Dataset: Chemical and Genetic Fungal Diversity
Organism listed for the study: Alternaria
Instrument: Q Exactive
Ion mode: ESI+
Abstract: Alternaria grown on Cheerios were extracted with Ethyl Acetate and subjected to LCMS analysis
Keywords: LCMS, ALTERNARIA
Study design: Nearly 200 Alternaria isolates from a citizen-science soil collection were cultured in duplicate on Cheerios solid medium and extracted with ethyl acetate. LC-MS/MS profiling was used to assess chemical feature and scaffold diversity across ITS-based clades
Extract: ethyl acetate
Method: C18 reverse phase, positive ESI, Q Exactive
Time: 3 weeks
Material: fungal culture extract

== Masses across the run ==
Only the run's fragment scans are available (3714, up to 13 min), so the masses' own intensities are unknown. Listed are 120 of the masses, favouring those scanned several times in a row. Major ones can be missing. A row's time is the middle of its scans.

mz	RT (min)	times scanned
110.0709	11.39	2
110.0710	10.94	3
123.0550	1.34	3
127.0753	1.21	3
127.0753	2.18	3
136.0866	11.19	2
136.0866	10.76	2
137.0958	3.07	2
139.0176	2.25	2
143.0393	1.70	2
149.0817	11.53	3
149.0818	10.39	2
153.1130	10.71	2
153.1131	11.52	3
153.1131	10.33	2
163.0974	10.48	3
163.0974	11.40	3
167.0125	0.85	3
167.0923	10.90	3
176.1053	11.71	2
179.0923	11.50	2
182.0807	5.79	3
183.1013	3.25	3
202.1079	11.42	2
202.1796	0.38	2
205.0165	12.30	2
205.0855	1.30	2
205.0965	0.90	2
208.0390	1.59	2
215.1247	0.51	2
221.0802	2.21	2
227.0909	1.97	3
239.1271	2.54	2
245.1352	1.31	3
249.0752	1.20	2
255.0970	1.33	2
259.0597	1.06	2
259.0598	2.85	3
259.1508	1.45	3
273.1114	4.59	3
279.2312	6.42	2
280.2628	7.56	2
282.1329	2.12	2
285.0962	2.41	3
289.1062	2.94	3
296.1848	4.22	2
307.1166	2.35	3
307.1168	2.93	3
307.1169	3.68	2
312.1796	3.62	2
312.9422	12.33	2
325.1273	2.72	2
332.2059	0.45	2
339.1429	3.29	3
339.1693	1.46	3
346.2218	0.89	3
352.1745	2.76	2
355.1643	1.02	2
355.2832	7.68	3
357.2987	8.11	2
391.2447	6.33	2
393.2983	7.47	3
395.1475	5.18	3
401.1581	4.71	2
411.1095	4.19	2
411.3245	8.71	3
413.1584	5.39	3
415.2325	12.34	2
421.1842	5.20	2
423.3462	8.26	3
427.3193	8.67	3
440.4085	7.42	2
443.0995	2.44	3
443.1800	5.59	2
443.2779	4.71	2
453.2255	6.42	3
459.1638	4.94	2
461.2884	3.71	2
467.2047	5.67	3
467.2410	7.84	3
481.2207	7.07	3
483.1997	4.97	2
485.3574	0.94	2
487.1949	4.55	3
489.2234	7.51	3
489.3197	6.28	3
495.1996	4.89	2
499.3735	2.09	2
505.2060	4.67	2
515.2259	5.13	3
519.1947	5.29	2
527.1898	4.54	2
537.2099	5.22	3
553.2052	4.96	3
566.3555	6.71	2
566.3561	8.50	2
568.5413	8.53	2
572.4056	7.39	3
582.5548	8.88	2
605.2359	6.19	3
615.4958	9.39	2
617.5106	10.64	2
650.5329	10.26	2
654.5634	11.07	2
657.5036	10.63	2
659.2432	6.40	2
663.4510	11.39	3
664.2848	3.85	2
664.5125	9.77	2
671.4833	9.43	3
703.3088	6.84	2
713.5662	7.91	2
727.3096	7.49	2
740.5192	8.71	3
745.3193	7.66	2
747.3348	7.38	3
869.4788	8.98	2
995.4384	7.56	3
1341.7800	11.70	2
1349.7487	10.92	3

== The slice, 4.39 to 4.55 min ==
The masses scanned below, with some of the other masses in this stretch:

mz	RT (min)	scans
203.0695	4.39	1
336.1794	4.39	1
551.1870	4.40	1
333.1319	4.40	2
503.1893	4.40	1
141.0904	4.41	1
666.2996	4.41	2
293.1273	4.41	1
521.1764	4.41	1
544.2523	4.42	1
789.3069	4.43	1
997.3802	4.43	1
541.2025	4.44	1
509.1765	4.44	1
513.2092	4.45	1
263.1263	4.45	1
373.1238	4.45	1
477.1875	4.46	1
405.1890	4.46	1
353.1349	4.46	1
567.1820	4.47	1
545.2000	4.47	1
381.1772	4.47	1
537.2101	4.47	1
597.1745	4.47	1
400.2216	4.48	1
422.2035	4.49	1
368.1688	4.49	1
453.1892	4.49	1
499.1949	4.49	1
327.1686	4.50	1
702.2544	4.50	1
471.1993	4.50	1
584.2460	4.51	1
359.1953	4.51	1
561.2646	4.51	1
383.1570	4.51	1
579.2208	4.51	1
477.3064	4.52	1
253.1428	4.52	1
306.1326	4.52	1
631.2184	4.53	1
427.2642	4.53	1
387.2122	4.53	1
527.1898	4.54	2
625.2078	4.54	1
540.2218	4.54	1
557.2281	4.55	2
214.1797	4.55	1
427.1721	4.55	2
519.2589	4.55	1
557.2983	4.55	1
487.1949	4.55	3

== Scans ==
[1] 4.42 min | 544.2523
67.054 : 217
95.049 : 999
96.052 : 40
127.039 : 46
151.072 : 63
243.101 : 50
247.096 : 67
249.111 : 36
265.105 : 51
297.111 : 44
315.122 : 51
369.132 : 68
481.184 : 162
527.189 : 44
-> Likely formula C29H34O9 ([M+NH4]+, ion C29H38NO9+). Confidence 0.93.
Peaks: 481.184: C27H29O8+; 369.132: C21H21O6+ loss of C8H17NO3; 315.122: C18H19O5+; 297.111: C18H17O4+; 247.096: C14H15O4+; 243.101: C15H15O3+; 127.039: C6H7O3+; 95.049: C6H7O+; 67.054: C5H7+

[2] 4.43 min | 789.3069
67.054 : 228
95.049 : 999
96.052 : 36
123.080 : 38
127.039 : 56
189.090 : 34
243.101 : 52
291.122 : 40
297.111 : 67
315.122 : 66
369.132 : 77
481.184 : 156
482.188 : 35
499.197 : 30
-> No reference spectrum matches. Formula: undetermined. Fragments with one fitting formula: 127.039 C6H7O3+, 95.049 C6H7O+, 67.054 C5H7+.

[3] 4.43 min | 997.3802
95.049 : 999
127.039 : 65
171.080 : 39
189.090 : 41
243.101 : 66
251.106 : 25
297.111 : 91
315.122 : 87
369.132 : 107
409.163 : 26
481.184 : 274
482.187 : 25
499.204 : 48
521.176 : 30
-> Ion formula probably C54H61O18+. Another ion of the same compound would help confirm this. Confidence 0.65.
Peaks: 499.204: C38H27O+; 481.184: C27H29O8+; 369.132: C21H21O6+; 315.122: C18H19O5+; 297.111: C18H17O4+; 243.101: C15H15O3+; 189.090: C12H13O2+; 127.039: C6H7O3+; 95.049: C6H7O+

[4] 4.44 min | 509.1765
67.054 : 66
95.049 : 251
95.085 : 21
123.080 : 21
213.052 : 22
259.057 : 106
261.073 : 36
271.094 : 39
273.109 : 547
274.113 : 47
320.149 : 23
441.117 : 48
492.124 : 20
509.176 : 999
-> Likely formula C26H30O9 ([M+Na]+, ion C26H30NaO9+). Confidence 0.99.
Peaks: 509.176: C26H30NaO9+ (precursor); 273.109: C14H18NaO4+; 271.094: C14H16NaO4+; 261.073: C12H14NaO5+; 259.057: C12H12NaO5+; 213.052: C11H10NaO3+; 95.049: C6H7O+; 67.054: C5H7+

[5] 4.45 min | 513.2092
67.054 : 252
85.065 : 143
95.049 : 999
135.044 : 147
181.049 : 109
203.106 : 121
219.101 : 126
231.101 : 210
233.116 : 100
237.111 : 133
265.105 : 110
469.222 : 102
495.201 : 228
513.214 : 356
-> The ion is best explained as C28H33O9+.
Peaks: 513.214: C28H33O9+ (precursor); 495.201: C28H31O8+ loss of H2O; 469.222: C27H33O7+ loss of CO2; 237.111: C13H17O4+; 233.116: C14H17O3+; 231.101: C14H15O3+; 219.101: C13H15O3+; 203.106: C13H15O2+; 181.049: C9H9O4+; 135.044: C8H7O2+; 95.049: C6H7O+; 85.065: C5H9O+; 67.054: C5H7+

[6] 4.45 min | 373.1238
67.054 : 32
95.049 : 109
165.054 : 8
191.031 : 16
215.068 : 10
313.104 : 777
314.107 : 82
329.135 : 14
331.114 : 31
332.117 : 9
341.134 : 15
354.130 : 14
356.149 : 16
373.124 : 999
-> Likely formula C18H22O7 ([M+Na]+, ion C18H22NaO7+). Confidence 0.98.
Chance of each structure for C18H22O7 [M+Na]+: Alterchromanone A, CC(=O)OC(C)CCCC1CC(=O)c2c(CC(=O)O)cc(O)cc2O1 9%; CC(=O)OC1CCCC(C)OC(=O)Cc2cc(O)cc(O)c2C(=O)C1 (in silico) 4%; not listed 87%
Peaks: 373.124: C18H22NaO7+ (precursor); 313.104: C16H18NaO5+ loss of C2H4O2; 95.049: C6H7O+; 67.054: C5H7+

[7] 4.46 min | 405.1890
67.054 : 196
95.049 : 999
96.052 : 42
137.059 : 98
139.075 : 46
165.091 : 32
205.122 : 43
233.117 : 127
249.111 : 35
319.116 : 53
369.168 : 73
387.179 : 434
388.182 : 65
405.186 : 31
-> Likely formula C22H28O7 ([M+H]+, ion C22H29O7+). Confidence 0.85.
Peaks: 405.186: C22H29O7+ (precursor); 387.179: C22H27O6+ loss of H2O; 369.168: C22H25O5+ loss of 2 H2O; 319.116: C17H19O6+ loss of C5H10O; 233.117: C14H17O3+ loss of C8H12O4; 205.122: C13H17O2+; 139.075: C8H11O2+; 137.059: C8H9O2+; 95.049: C6H7O+; 67.054: C5H7+

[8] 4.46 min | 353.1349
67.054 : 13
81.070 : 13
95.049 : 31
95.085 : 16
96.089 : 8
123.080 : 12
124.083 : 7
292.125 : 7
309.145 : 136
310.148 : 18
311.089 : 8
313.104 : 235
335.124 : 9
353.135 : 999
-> Likely formula C19H22O5 ([M+Na]+, ion C19H22NaO5+). Confidence 0.97.
Peaks: 353.135: C19H22NaO5+ (precursor); 313.104: C16H18NaO5+ loss of C3H4; 309.145: C18H22NaO3+ loss of CO2; 123.080: C8H11O+; 95.085: C7H11+; 95.049: C6H7O+; 81.070: C6H9+; 67.054: C5H7+

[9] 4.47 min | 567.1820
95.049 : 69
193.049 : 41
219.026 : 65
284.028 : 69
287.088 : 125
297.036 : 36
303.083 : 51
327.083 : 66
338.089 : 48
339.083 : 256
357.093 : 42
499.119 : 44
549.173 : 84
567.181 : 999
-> Likely formula C28H32O11 ([M+Na]+, ion C28H32NaO11+). Confidence 0.99.
Peaks: 567.181: C28H32NaO11+ (precursor); 549.173: C28H30NaO10+ loss of H2O; 499.119: C23H24NaO11+ loss of C5H8; 357.093: C17H18NaO7+; 339.083: C17H16NaO6+; 327.083: C16H16NaO6+; 303.083: C14H16NaO6+; 297.036: C14H10NaO6+; 287.088: C14H16NaO5+; 284.028: C13H9NaO6+•; 219.026: C9H8NaO5+; 193.049: C10H9O4+; 95.049: C6H7O+

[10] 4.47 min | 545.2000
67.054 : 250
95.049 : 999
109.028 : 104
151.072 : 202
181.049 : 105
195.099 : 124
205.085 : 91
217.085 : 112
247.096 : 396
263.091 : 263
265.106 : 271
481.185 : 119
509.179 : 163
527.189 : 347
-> Elutes with scan 9, and the two masses fit one molecule, C28H32O11, as [M+Na]+ there and [M+H]+ here. That would make the ion C28H33O11+.
Peaks: 527.189: C28H31O10+ loss of H2O; 509.179: C28H29O9+ loss of 2 H2O; 481.185: C27H29O8+ loss of CH2O2 + H2O; 265.106: C14H17O5+; 263.091: C14H15O5+; 247.096: C14H15O4+; 217.085: C13H13O3+; 205.085: C12H13O3+; 181.049: C9H9O4+; 109.028: C6H5O2+; 95.049: C6H7O+; 67.054: C5H7+

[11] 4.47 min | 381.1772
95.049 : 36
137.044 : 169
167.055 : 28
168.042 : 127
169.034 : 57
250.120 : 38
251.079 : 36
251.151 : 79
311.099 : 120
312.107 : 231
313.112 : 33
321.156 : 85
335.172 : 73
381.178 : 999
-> Likely formula C20H26N2O4 ([M+Na]+, ion C20H26N2NaO4+). Confidence 1.00.
Chance of each structure for C20H26N2O4 [M+Na]+: Solitumidine B, C=CC(C)(C)c1[nH]c2ccccc2c1CCNC(=O)CCC(O)C(=O)O 10%; not listed 90%
Peaks: 381.178: C20H26N2NaO4+ (precursor); 335.172: C19H24N2NaO2+ loss of CH2O2; 321.156: C18H22N2NaO2+ loss of C2H4O2; 312.107: C15H17N2NaO4+•; 311.099: C15H16N2NaO4+ loss of C5H10; 251.151: C15H20N2Na+ loss of C5H6O4; 251.079: C13H12N2NaO2+ loss of C7H14O2; 250.120: C15H17NNaO+ loss of C5H9NO3; 168.042: C9H7NNaO+; 95.049: C6H7O+

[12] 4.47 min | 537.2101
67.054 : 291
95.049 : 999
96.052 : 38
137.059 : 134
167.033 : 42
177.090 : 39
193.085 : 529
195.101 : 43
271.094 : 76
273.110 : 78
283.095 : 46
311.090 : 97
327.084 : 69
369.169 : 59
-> The ion is C30H33O9+. Confidence 0.98.
Peaks: 369.169: C22H25O5+ loss of C8H8O4; 311.090: C18H15O5+; 283.095: C17H15O4+; 195.101: C11H15O3+; 193.085: C11H13O3+; 167.033: C8H7O4+; 137.059: C8H9O2+; 95.049: C6H7O+; 67.054: C5H7+

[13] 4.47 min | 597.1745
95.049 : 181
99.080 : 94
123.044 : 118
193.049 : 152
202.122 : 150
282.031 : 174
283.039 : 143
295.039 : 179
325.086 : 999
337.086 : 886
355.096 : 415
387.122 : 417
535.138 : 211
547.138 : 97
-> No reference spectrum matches. Ranked ion formulas (unconfirmed): C22H33N2O17+ 0.17. Fragments with one fitting formula: 123.044 C7H7O2+, 99.080 C6H11O+, 95.049 C6H7O+.

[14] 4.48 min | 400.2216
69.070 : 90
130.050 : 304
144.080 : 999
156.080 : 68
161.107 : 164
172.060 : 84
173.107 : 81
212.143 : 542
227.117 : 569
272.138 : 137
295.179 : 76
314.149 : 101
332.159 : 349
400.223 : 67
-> Likely formula C22H29N3O4 ([M+H]+, ion C22H30N3O4+). Confidence 1.00. Class: Carboxylic acids and derivatives.
Chance of each structure for C22H29N3O4 [M+H]+: C=CC(C)(C)c1[nH]c2ccccc2c1CCNC(=O)CCC(NC(C)=O)C(=O)O (in silico) 16%; not listed 84%
Peaks: 400.223: C22H30N3O4+ (precursor); 332.159: C17H22N3O4+ loss of C5H8; 314.149: C17H20N3O3+ loss of C5H10O; 295.179: C19H23N2O+ loss of C3H7NO3; 272.138: C15H18N3O2+ loss of C7H12O2; 227.117: C14H15N2O+ loss of C8H15NO3; 212.143: C15H18N+ loss of C7H12N2O4; 173.107: C11H13N2+; 172.060: C7H10NO4+; 161.107: C10H13N2+; 156.080: C11H10N+; 144.080: C10H10N+; 130.050: C5H8NO3+; 69.070: C5H9+

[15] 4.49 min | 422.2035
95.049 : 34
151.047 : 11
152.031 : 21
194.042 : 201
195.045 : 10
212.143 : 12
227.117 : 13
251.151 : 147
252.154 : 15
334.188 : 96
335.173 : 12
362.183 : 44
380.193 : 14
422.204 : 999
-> Comes out with scan 14, and the two masses fit one molecule, C22H29N3O4, as [M+H]+ there and [M+Na]+ here. So this ion is probably C22H29N3NaO4+.
Chance of each structure for C22H29N3O4 [M+Na]+: C=CC(C)(C)c1[nH]c2ccccc2c1CCNC(=O)CCC(NC(C)=O)C(=O)O (in silico) 18%; not listed 82%
Peaks: 422.204: C22H29N3NaO4+ (precursor); 380.193: C20H27N3NaO3+ loss of C2H2O; 362.183: C20H25N3NaO2+ loss of C2H4O2; 335.173: C19H24N2NaO2+ loss of C3H5NO2; 334.188: C19H25N3NaO+ loss of C3H4O3; 251.151: C15H20N2Na+ loss of C7H9NO4; 227.117: C14H15N2O+ loss of C8H14NNaO3; 212.143: C15H18N+; 194.042: C7H9NNaO4+; 152.031: C5H7NNaO3+; 151.047: C5H8N2NaO2+; 95.049: C6H7O+

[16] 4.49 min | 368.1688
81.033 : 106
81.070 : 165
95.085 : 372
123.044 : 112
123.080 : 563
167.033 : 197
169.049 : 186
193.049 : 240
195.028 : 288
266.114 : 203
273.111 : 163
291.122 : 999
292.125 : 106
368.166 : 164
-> Elutes with scan 6, and together they fit one molecule, C18H22O7, as [M+Na]+ there and [M+NH4]+ here. That would make the ion C18H26NO7+.
Chance of each structure for C18H22O7 [M+NH4]+: CC(=O)OC1CCCC(C)OC(=O)Cc2cc(O)cc(O)c2C(=O)C1 (in silico) 15%; Alterchromanone A, CC(=O)OC(C)CCCC1CC(=O)c2c(CC(=O)O)cc(O)cc2O1 6%; not listed 79%
Peaks: 368.166: C18H26NO7+ (precursor); 291.122: C16H19O5+ loss of C2H7NO2; 273.111: C16H17O4+; 266.114: C14H18O5+•; 195.028: C9H7O5+ loss of C9H19NO2; 193.049: C10H9O4+ loss of C8H17NO3; 169.049: C8H9O4+ loss of C10H17NO3; 167.033: C8H7O4+; 123.080: C8H11O+; 123.044: C7H7O2+; 95.085: C7H11+; 81.070: C6H9+; 81.033: C5H5O+

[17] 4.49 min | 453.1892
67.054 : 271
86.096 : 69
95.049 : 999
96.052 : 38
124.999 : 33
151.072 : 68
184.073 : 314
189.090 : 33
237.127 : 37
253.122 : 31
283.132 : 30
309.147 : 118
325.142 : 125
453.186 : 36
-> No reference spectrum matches. Ranked ion formulas (unconfirmed): C18H33N2O9S+ 0.18. Fragments with one fitting formula: 95.049 C6H7O+, 86.096 C5H12N+, 67.054 C5H7+.

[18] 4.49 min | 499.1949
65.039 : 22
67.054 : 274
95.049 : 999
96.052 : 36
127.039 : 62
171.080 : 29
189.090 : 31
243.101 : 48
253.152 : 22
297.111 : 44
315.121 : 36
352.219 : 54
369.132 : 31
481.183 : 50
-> Ion formula probably C27H31O9+. Confidence 0.76.
Peaks: 481.183: C27H29O8+ loss of H2O; 297.111: C18H17O4+; 243.101: C15H15O3+; 127.039: C6H7O3+; 95.049: C6H7O+; 67.054: C5H7+

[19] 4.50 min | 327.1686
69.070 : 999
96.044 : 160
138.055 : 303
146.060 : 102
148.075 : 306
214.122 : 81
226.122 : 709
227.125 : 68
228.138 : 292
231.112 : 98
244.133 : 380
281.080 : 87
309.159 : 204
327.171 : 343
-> Likely formula C19H22N2O3 ([M+H]+, ion C19H23N2O3+). Confidence 0.78.
Peaks: 327.171: C19H23N2O3+ (precursor); 309.159: C19H21N2O2+ loss of H2O; 244.133: C15H18NO2+ loss of C4H5NO; 231.112: C13H15N2O2+ loss of C6H8O; 228.138: C15H18NO+ loss of C4H5NO2; 226.122: C15H16NO+ loss of C4H7NO2; 214.122: C14H16NO+ loss of C5H7NO2; 148.075: C9H10NO+ loss of C10H13NO2; 146.060: C9H8NO+ loss of C10H15NO2; 138.055: C7H8NO2+ loss of C12H15NO; 96.044: C5H6NO+; 69.070: C5H9+

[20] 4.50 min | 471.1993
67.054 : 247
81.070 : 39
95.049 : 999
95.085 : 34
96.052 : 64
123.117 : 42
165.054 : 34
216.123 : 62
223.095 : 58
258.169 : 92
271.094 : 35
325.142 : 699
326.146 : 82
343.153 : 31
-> Likely formula C26H30O8 ([M+H]+, ion C26H31O8+). Confidence 0.79.
Peaks: 325.142: C20H21O4+ loss of C6H10O4; 123.117: C9H15+; 95.049: C6H7O+; 67.054: C5H7+

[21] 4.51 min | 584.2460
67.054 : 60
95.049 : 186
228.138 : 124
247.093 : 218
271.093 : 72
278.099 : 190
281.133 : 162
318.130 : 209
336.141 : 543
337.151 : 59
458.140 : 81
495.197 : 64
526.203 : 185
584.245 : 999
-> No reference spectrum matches. Formula: undetermined. Fragments with one fitting formula: 95.049 C6H7O+, 67.054 C5H7+.

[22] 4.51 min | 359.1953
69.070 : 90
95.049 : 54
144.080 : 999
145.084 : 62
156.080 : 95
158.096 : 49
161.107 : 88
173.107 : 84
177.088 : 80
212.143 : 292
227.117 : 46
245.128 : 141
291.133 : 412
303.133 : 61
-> Comes out with scan 11, and together they fit one molecule, C20H26N2O4, as [M+Na]+ there and [M+H]+ here. [M+H]+ of C20H26N2O4; best candidate, uncertain: Solitumidine B, C=CC(C)(C)c1[nH]c2ccccc2c1CCNC(=O)CCC(O)C(=O)O. Confidence 0.67. Class: Indoles and derivatives.
Chance of each structure for C20H26N2O4 [M+H]+: Solitumidine B, C=CC(C)(C)c1[nH]c2ccccc2c1CCNC(=O)CCC(O)C(=O)O 67%; not listed 33%
Peaks: 303.133: C16H19N2O4+ loss of C4H8; 291.133: C15H19N2O4+ loss of C5H8; 245.128: C14H17N2O2+ loss of C6H10O2; 227.117: C14H15N2O+ loss of C6H12O3; 212.143: C15H18N+ loss of C5H9NO4; 173.107: C11H13N2+ loss of C9H14O4; 161.107: C10H13N2+ loss of C10H14O4; 158.096: C11H12N+; 156.080: C11H10N+; 144.080: C10H10N+; 95.049: C6H7O+; 69.070: C5H9+

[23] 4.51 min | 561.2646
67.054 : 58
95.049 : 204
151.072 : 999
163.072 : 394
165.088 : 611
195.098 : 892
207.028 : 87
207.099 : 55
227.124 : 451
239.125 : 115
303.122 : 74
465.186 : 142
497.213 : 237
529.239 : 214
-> Ion formula probably C28H42NaO10+. A better scan would help confirm this. Confidence 0.73.
Peaks: 529.239: C27H38NaO9+ loss of CH4O; 303.122: C17H19O5+; 239.125: C11H20NaO4+; 227.124: C10H20NaO4+; 207.099: C10H16NaO3+; 207.028: C10H7O5+; 195.098: C9H16NaO3+; 165.088: C8H14NaO2+; 163.072: C8H12NaO2+; 151.072: C7H12NaO2+; 95.049: C6H7O+; 67.054: C5H7+

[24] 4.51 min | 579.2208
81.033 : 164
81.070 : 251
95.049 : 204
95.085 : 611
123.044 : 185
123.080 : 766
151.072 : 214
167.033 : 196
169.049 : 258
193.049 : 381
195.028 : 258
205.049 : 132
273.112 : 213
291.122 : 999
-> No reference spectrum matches. Ranked ion formulas (unconfirmed): C32H35O10+ 0.74. Top candidate: [M+H]+ of C32H34O10. Assuming C32H35O10+: peaks explained: 291.122 C16H19O5+, 273.112 C16H17O4+, 205.049 C11H9O4+, 195.028 C9H7O5+, 193.049 C10H9O4+, 169.049 C8H9O4+, 167.033 C8H7O4+, 123.080 C8H11O+, 123.044 C7H7O2+, 95.085 C7H11+, 95.049 C6H7O+, 81.070 C6H9+, 81.033 C5H5O+.

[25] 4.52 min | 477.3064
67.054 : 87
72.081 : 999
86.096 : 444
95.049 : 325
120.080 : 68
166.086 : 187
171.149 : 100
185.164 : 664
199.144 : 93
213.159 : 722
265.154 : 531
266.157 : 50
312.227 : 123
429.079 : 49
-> Likely formula C25H40N4O5 ([M+H]+, ion C25H41N4O5+). Confidence 0.96. Class: Polypeptides.
Chance of each structure for C25H40N4O5 [M+H]+: CCC(C)C(N)C(=O)NC(C(=O)NC(C(=O)NC(Cc1ccccc1)C(=O)O)C(C)C)C(C)C (in silico) 19%; CC(C)CC(N)C(=O)NC(C(=O)NC(C(=O)NC(Cc1ccccc1)C(=O)O)C(C)C)C(C)C (in silico) 3%; not listed 78%
Peaks: 312.227: C16H30N3O3+ loss of C9H11NO2; 265.154: C14H21N2O3+; 213.159: C11H21N2O2+; 199.144: C10H19N2O2+; 185.164: C10H21N2O+; 171.149: C9H19N2O+; 166.086: C9H12NO2+; 120.080: C8H10N+; 95.049: C6H7O+; 86.096: C5H12N+; 72.081: C4H10N+; 67.054: C5H7+

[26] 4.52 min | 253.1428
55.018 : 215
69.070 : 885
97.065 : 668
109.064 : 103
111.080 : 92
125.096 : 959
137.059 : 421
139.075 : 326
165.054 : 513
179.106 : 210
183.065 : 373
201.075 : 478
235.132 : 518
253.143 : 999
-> Likely formula C14H20O4 ([M+H]+, ion C14H21O4+). Confidence 0.96.
Chance of each structure for C14H20O4 [M+H]+: 4-hydroxy-3,5-dimethyl-5-[(E)-3-oxooct-6-enyl]furan-2-one, CC=CCCC(=O)CCC1(C)OC(=O)C(C)=C1O 10%; not listed 90%
Peaks: 253.143: C14H21O4+ (precursor); 235.132: C14H19O3+ loss of H2O; 183.065: C9H11O4+ loss of C5H10; 179.106: C11H15O2+ loss of C3H6O2; 165.054: C9H9O3+ loss of C5H12O; 139.075: C8H11O2+ loss of C6H10O2; 137.059: C8H9O2+ loss of C6H12O2; 125.096: C8H13O+ loss of C6H8O3; 111.080: C7H11O+ loss of C7H10O3; 109.064: C7H9O+ loss of C7H12O3; 97.065: C6H9O+ loss of C8H12O3; 69.070: C5H9+ loss of C9H12O4; 55.018: C3H3O+ loss of C11H18O3

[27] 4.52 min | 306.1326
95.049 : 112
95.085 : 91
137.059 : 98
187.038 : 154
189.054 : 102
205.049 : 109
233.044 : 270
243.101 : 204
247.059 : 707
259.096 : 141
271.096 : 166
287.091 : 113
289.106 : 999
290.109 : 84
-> Likely formula C16H16O5 ([M+NH4]+, ion C16H20NO5+). Confidence 0.99.
Peaks: 289.106: C16H17O5+ loss of NH3; 271.096: C16H15O4+ loss of H2O + NH3; 259.096: C15H15O4+ loss of CH5NO; 247.059: C13H11O5+ loss of C3H9N; 243.101: C15H15O3+ loss of CH5NO2; 233.044: C12H9O5+ loss of C4H11N; 205.049: C11H9O4+ loss of C5H11NO; 189.054: C11H9O3+ loss of C5H11NO2; 187.038: C11H7O3+ loss of C5H13NO2; 137.059: C8H9O2+ loss of C8H11NO3; 95.085: C7H11+; 95.049: C6H7O+

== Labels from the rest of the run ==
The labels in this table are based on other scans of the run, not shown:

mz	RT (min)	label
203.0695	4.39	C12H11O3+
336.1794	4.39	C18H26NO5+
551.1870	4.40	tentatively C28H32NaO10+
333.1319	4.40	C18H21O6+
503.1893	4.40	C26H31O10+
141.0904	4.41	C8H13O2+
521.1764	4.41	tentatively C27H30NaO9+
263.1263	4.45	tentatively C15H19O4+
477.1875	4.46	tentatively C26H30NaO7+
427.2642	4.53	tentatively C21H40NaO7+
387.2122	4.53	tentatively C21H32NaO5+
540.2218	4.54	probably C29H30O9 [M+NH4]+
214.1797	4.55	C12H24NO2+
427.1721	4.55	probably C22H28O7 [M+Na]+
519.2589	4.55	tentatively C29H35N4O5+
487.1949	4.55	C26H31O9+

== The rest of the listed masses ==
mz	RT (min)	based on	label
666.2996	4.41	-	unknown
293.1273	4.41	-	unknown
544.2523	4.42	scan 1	probably C29H34O9 [M+NH4]+
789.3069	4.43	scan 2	unknown
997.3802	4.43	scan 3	tentatively C54H61O18+
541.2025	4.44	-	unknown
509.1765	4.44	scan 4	probably C26H30O9 [M+Na]+
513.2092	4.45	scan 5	C28H33O9+
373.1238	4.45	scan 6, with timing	probably [M+Na]+ of the molecule that gives 368.1688 (C18H22O7)
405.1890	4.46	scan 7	probably C22H28O7 [M+H]+
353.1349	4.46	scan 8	probably C19H22O5 [M+Na]+
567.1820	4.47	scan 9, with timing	probably [M+Na]+ of the molecule that gives 545.2000 (C28H32O11)
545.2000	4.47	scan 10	probably C28H32O11 [M+H]+
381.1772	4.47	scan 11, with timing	probably [M+Na]+ of the molecule that gives 359.1953 (tentatively Solitumidine B)
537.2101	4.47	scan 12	C30H33O9+
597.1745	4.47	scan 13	unknown
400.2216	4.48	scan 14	probably C22H29N3O4 [M+H]+
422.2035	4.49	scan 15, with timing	probably [M+Na]+ of the molecule that gives 400.2216 (C22H29N3O4)
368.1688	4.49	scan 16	probably C18H22O7 [M+NH4]+
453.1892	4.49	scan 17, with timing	probably [M+H-H2O]+ of the molecule that gives 471.1993 (C26H30O8)
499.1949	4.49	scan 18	tentatively C27H31O9+
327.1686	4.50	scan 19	probably C19H22N2O3 [M+H]+
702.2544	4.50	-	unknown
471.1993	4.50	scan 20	probably C26H30O8 [M+H]+
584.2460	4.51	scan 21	unknown
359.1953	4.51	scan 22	tentatively Solitumidine B, C20H26N2O4 [M+H]+
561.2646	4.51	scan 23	tentatively C28H42NaO10+
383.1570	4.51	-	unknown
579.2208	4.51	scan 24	unknown
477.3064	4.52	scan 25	probably C25H40N4O5 [M+H]+
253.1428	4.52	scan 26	probably C14H20O4 [M+H]+
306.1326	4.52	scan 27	probably C16H16O5 [M+NH4]+
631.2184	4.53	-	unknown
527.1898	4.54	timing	probably [M+H-H2O]+ of the molecule that gives 545.2000 (C28H32O11)
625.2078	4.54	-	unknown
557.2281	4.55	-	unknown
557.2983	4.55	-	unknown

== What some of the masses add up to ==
- At 4.47 min, 3 masses probably come from one molecule, C28H32O11: 545.2000 [M+H]+, 567.1820 [M+Na]+ and 527.1898 [M+H-H2O]+.
- At 4.48 min, 2 masses probably come from one molecule, C22H29N3O4: 400.2216 [M+H]+ and 422.2035 [M+Na]+.
- At 4.49 min, 2 masses probably come from one molecule, C18H22O7: 368.1688 [M+NH4]+ and 373.1238 [M+Na]+.
- At 4.50 min, 2 masses probably come from one molecule, C26H30O8: 471.1993 [M+H]+ and 453.1892 [M+H-H2O]+.
- At 4.51 min, 2 masses probably come from one molecule, tentatively Solitumidine B (C20H26N2O4): 359.1953 [M+H]+ and 381.1772 [M+Na]+.